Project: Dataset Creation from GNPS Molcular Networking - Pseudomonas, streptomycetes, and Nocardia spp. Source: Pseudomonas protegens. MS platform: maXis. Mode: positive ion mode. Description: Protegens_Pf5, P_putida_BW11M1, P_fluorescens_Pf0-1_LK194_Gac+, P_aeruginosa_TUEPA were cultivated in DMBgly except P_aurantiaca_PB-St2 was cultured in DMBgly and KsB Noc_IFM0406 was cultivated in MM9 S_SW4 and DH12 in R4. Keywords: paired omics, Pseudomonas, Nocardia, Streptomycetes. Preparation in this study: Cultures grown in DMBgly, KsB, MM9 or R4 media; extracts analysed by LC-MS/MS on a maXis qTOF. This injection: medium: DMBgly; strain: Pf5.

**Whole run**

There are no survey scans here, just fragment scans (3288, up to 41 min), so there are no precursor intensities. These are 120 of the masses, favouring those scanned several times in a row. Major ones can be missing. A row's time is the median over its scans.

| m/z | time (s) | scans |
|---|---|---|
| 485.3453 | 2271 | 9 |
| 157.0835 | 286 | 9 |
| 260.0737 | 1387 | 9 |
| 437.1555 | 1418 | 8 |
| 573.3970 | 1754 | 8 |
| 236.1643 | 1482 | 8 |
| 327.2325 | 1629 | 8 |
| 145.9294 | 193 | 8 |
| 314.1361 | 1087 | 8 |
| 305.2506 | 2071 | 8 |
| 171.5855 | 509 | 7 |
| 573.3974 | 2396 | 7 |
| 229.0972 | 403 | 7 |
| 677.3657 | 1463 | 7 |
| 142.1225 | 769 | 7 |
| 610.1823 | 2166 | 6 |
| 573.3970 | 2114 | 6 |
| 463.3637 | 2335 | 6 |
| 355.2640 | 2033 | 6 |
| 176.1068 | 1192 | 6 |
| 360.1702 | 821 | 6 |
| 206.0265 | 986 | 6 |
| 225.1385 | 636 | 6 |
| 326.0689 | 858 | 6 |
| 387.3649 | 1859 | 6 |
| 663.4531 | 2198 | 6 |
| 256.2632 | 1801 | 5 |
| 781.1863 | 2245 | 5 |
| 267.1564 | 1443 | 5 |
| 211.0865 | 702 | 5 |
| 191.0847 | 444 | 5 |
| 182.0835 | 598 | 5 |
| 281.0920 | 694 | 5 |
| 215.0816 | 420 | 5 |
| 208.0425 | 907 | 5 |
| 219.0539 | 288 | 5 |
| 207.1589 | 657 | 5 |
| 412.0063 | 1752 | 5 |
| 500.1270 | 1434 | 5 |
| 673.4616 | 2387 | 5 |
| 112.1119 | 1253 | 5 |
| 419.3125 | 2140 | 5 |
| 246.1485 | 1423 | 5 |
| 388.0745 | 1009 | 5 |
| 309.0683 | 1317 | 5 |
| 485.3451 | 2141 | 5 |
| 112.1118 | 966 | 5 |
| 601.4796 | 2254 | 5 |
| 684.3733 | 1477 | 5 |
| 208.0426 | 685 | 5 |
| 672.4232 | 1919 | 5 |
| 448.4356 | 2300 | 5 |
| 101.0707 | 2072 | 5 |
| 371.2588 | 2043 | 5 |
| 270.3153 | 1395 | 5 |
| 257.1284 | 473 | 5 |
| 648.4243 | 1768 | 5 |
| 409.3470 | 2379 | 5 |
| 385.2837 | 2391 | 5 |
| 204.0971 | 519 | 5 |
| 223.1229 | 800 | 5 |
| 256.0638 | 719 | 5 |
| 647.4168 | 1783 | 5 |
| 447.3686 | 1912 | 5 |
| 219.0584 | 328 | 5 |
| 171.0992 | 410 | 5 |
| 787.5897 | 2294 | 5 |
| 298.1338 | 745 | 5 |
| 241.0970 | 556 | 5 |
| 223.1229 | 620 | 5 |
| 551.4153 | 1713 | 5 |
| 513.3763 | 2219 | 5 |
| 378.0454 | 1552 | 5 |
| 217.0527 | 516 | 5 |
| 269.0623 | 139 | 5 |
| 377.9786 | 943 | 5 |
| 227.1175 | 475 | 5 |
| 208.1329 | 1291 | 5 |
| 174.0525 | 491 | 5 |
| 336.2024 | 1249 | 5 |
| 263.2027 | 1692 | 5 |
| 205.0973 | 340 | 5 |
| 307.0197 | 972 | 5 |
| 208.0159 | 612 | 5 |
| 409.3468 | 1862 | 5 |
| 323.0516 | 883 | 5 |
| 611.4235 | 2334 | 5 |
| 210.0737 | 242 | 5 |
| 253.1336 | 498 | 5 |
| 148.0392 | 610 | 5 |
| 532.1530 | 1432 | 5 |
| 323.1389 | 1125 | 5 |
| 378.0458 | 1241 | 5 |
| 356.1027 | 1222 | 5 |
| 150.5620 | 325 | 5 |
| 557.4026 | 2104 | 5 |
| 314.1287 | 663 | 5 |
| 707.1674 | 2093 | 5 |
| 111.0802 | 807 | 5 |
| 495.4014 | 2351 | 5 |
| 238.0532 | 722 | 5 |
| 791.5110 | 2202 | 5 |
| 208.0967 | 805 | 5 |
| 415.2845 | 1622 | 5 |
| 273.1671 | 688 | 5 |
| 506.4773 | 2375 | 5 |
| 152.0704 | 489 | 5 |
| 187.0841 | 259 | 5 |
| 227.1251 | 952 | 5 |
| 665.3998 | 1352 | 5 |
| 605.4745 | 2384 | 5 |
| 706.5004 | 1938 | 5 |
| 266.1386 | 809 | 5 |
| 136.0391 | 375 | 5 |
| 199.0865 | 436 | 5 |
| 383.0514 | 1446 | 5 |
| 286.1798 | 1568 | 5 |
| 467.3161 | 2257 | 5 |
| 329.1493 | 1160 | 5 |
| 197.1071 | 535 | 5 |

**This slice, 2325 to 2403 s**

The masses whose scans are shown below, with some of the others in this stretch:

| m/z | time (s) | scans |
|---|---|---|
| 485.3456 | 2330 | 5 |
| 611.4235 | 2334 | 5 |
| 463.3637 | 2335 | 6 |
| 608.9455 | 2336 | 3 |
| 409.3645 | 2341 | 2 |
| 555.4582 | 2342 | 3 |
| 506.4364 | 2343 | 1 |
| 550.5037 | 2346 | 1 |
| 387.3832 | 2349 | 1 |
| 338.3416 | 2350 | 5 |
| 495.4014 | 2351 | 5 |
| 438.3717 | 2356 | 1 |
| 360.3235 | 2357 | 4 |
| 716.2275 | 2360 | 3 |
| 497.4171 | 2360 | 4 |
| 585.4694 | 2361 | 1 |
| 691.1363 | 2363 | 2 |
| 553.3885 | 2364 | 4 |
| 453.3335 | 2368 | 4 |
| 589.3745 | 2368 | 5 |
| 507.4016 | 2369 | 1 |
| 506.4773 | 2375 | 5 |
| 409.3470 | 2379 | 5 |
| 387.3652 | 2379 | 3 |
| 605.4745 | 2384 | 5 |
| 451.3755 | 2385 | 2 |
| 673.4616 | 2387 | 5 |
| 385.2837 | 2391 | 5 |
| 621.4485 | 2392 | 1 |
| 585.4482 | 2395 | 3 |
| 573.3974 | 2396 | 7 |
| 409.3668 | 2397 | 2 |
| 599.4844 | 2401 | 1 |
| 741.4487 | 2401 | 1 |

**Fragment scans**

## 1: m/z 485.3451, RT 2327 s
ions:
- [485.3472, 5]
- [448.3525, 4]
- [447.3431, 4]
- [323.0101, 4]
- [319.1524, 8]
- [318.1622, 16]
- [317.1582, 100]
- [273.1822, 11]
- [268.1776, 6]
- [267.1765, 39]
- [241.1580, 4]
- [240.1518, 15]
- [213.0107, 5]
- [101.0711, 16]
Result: C26H54NaO2S2+; most likely C26H54O2S2 as [M+Na]+. No structure assigned. Confidence 0.78.
Peak formulas, by exact mass: m/z 267.1765 C14H28NaOS+ | m/z 317.1582 C14H30NaO2S2+ | m/z 485.3472 C26H54NaO2S2+ precursor
Chance of each structure for C26H54O2S2 [M+Na]+: CCCCCCCCCCCCS(=O)CCS(=O)CCCCCCCCCCCC (in silico) 16% | other 84%

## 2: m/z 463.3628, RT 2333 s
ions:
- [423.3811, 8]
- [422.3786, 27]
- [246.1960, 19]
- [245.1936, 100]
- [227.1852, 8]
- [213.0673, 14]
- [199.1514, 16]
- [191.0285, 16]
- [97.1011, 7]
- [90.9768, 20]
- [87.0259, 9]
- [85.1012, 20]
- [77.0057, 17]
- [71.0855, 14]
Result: C26H55O2S2+; most likely C26H54O2S2 as [M+H]+. No structure assigned. Another ion of the same compound would help confirm this. Confidence 0.75.
Peak formulas, by exact mass: m/z 71.0855 C5H11+ | m/z 77.0057 C2H5OS+ | m/z 85.1012 C6H13+ | m/z 87.0259 C4H7S+ | m/z 97.1011 C7H13+ | m/z 199.1514 C12H23S+ | m/z 245.1936 C14H29OS+

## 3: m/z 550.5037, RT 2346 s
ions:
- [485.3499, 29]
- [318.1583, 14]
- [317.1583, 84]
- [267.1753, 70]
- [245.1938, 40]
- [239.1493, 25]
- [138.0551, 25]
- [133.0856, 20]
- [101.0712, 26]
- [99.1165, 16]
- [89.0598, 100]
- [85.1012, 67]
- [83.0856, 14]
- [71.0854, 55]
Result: Low-mass fragments fit 138.0551 C7H8NO2+, 101.0712 C4H9N2O+, 99.1165 C7H15+, 89.0598 C4H9O2+, 85.1012 C6H13+, 83.0856 C6H11+, 71.0854 C5H11+. Possible markers: 89.0598 (polyethylene glycol unit).

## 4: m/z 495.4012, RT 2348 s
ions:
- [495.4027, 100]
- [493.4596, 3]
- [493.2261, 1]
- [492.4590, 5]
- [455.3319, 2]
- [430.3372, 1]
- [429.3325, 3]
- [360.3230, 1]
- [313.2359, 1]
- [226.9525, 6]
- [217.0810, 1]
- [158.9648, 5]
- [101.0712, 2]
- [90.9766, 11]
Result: Low-mass fragments fit 101.0712 C4H9N2O+.

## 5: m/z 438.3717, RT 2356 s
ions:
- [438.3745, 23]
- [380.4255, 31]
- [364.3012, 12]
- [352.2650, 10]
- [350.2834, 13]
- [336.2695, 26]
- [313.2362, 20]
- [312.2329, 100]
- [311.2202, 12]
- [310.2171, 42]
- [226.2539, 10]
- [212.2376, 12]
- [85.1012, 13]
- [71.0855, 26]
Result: C30H48NO+; most likely C30H47NO as [M+H]+. No structure assigned. Confidence 0.76.
Peak formulas, by exact mass: m/z 71.0855 C5H11+ | m/z 85.1012 C6H13+ | m/z 212.2376 C14H30N+ | m/z 226.2539 C15H32N+ | m/z 310.2171 C21H28NO+ | m/z 312.2329 C21H30NO+ | m/z 336.2695 C24H34N+ | m/z 350.2834 C25H36N+ | m/z 352.2650 C24H34NO+ | m/z 364.3012 C26H38N+ | m/z 438.3745 C30H48NO+ precursor

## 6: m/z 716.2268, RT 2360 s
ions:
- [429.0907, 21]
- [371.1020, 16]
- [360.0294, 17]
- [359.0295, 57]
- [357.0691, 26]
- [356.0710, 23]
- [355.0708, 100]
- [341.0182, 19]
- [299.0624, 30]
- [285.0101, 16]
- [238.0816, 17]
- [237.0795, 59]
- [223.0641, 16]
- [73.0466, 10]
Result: Likely siloxane background ion. Confidence 0.95.

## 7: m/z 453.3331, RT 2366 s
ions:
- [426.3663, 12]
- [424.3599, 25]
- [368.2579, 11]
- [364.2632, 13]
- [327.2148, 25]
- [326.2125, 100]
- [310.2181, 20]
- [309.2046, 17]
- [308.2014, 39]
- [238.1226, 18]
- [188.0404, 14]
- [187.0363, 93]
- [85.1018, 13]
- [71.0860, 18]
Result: Low-mass fragments fit 85.1018 C6H13+, 71.0860 C5H11+.

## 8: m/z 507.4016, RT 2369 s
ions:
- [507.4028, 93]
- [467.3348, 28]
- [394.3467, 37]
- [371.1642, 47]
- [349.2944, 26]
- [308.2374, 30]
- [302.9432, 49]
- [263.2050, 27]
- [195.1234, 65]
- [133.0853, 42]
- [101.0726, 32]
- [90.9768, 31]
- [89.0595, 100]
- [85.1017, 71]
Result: Low-mass fragments fit 89.0595 C4H9O2+, 85.1017 C6H13+. Possible markers: 89.0595 (polyethylene glycol unit).

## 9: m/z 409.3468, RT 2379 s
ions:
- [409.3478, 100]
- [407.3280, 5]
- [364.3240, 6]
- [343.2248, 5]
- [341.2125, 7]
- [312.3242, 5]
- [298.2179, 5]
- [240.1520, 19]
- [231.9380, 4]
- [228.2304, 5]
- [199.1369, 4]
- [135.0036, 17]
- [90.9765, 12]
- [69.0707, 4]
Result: Ion formula probably C24H50NaOS+. Another ion of the same compound would help confirm this.

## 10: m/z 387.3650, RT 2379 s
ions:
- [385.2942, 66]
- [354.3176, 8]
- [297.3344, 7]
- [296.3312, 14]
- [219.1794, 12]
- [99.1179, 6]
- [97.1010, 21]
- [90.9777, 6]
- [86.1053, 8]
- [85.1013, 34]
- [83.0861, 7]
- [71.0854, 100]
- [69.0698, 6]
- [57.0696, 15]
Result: Low-mass fragments fit 97.1010 C7H13+, 85.1013 C6H13+, 83.0861 C6H11+, 71.0854 C5H11+, 69.0698 C5H9+, 57.0696 C4H9+.

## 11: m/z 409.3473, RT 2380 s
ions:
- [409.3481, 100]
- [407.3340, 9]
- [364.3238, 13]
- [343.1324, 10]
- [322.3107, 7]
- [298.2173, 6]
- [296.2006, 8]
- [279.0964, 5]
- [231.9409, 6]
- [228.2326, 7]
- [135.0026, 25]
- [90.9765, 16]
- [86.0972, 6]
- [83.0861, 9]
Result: Low-mass fragments fit 86.0972 C5H12N+, 83.0861 C6H11+. Possible markers: 86.0972 (leucine or isoleucine immonium).

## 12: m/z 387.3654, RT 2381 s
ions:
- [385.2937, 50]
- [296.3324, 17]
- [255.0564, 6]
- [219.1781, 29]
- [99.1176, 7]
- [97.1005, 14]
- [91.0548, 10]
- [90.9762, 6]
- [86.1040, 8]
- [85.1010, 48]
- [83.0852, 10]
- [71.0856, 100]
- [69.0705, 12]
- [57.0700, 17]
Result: C24H51OS+; most likely C24H50OS as [M+H]+. No structure assigned. Confidence 0.81.
Peak formulas, by exact mass: m/z 57.0700 C4H9+ | m/z 69.0705 C5H9+ | m/z 71.0856 C5H11+ | m/z 83.0852 C6H11+ | m/z 85.1010 C6H13+ | m/z 97.1005 C7H13+ | m/z 99.1176 C7H15+ | m/z 219.1781 C12H27OS+
Chance of each structure for C24H50OS [M+H]+: 1-dodecylsulfinyldodecane, CCCCCCCCCCCCS(=O)CCCCCCCCCCCC 30% | 5-dodecan-5-ylsulfinyldodecane, CCCCCCCC(CCCC)S(=O)C(CCCC)CCCCCCC 6% | other 64%

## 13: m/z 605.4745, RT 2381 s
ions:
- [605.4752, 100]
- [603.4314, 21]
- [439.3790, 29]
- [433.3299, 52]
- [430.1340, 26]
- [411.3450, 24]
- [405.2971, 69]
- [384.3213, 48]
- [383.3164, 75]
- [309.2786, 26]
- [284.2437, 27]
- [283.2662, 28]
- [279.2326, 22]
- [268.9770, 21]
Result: C35H66NaO6+; most likely C35H66O6 as [M+Na]+. No structure assigned.

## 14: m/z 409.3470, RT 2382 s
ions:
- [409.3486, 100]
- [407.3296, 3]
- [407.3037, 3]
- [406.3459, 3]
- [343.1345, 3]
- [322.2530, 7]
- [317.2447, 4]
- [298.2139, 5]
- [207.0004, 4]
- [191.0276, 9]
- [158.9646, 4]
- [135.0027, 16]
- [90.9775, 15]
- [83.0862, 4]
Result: Comes out with scan 12, and together they fit one molecule, C24H50OS, as [M+H]+ there and [M+Na]+ here. The ion is then C24H50NaOS+.

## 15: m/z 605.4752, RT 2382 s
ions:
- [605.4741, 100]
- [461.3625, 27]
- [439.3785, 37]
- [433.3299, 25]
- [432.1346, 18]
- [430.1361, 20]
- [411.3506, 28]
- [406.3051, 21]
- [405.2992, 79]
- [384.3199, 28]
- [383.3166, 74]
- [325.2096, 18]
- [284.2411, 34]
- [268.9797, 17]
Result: Ion formula probably C35H66NaO6+.
Peak formulas, by exact mass: m/z 383.3166 C23H43O4+ | m/z 405.2992 C23H42NaO4+ | m/z 433.3299 C25H46NaO4+ | m/z 439.3785 C27H51O4+ | m/z 461.3625 C27H50NaO4+ | m/z 605.4741 C35H66NaO6+ precursor

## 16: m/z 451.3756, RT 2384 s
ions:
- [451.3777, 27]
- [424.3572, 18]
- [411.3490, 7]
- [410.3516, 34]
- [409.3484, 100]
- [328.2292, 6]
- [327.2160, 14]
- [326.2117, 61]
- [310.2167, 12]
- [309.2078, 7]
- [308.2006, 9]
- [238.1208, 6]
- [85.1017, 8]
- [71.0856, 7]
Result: Low-mass fragments fit 85.1017 C6H13+, 71.0856 C5H11+.

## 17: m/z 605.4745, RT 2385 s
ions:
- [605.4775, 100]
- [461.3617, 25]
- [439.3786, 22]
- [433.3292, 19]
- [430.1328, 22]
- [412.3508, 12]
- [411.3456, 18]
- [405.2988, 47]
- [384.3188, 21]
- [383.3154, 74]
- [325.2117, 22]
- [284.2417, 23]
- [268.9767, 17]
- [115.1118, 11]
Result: C35H66NaO6+; most likely C35H66O6 as [M+Na]+. No structure assigned. Confidence 0.77. Class: Glycerolipids.
Peak formulas, by exact mass: m/z 115.1118 C7H15O+ | m/z 405.2988 C23H42NaO4+ | m/z 411.3456 C23H48NaO4+ | m/z 433.3292 C25H46NaO4+ | m/z 439.3786 C27H51O4+ | m/z 461.3617 C27H50NaO4+ | m/z 605.4775 C35H66NaO6+ precursor

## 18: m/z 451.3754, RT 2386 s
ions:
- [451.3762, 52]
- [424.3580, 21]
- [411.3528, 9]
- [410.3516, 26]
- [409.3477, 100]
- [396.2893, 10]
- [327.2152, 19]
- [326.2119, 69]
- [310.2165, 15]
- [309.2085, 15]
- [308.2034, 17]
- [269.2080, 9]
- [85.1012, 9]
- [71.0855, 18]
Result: Low-mass fragments fit 85.1012 C6H13+, 71.0855 C5H11+.

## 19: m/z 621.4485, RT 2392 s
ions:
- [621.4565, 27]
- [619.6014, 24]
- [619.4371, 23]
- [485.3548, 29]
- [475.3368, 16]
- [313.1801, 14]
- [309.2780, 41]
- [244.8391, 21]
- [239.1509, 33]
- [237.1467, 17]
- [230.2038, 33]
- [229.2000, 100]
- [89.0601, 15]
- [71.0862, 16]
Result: Ion formula probably C35H66KO6+. Another ion of the same compound would help confirm this.

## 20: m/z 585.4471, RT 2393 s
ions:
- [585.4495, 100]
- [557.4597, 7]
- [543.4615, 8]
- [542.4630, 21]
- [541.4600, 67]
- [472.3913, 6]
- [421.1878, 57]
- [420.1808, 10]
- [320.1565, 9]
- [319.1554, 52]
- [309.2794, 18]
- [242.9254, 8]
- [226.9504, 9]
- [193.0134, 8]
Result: Mass differences fit CO2 to 541.4600.

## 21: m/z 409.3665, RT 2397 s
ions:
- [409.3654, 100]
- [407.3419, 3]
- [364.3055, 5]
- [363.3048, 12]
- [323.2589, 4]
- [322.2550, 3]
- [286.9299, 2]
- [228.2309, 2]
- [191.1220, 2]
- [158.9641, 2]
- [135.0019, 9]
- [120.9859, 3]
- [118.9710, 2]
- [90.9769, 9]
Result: Unknown.

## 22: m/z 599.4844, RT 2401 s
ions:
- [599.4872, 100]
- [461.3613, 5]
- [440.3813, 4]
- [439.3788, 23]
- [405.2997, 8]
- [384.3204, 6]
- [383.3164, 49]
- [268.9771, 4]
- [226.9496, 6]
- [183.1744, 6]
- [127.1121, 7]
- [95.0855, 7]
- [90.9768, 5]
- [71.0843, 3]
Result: Low-mass fragments fit 127.1121 C8H15O+, 95.0855 C7H11+.

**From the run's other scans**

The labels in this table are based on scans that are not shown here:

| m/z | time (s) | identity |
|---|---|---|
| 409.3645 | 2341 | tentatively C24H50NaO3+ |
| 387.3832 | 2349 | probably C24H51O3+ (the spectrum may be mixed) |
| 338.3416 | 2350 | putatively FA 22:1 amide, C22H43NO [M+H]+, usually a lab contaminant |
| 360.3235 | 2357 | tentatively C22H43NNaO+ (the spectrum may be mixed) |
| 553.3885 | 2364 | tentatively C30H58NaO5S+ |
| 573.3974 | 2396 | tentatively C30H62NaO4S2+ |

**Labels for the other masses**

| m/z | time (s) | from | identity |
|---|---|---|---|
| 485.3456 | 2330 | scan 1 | probably C26H54O2S2 [M+Na]+ |
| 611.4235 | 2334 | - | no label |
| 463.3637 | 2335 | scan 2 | probably C26H54O2S2 [M+H]+ |
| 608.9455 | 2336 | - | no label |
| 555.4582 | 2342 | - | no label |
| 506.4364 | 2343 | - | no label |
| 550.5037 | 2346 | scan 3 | no label |
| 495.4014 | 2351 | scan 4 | no label |
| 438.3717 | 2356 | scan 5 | probably C30H47NO [M+H]+ |
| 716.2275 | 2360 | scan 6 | probably a siloxane background ion |
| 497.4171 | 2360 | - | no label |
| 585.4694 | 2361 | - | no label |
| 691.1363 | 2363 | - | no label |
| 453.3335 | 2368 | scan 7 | no label |
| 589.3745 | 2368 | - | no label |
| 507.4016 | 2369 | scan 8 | no label |
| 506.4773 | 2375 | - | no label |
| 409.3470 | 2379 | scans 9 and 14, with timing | probably [M+Na]+ of the molecule that gives 387.3652 (C24H50OS) |
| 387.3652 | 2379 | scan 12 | probably C24H50OS [M+H]+ |
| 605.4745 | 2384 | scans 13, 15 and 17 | probably C35H66O6 [M+Na]+ |
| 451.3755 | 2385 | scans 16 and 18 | no label |
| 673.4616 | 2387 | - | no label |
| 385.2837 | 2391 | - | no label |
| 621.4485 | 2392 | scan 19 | tentatively C35H66KO6+ |
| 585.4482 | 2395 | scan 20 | no label |
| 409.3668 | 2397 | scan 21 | no label |
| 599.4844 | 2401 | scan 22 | no label |
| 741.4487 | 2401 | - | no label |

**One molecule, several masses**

- At 2379 s, 2 masses probably come from one molecule, C24H50OS: 387.3652 [M+H]+ and 409.3470 [M+Na]+.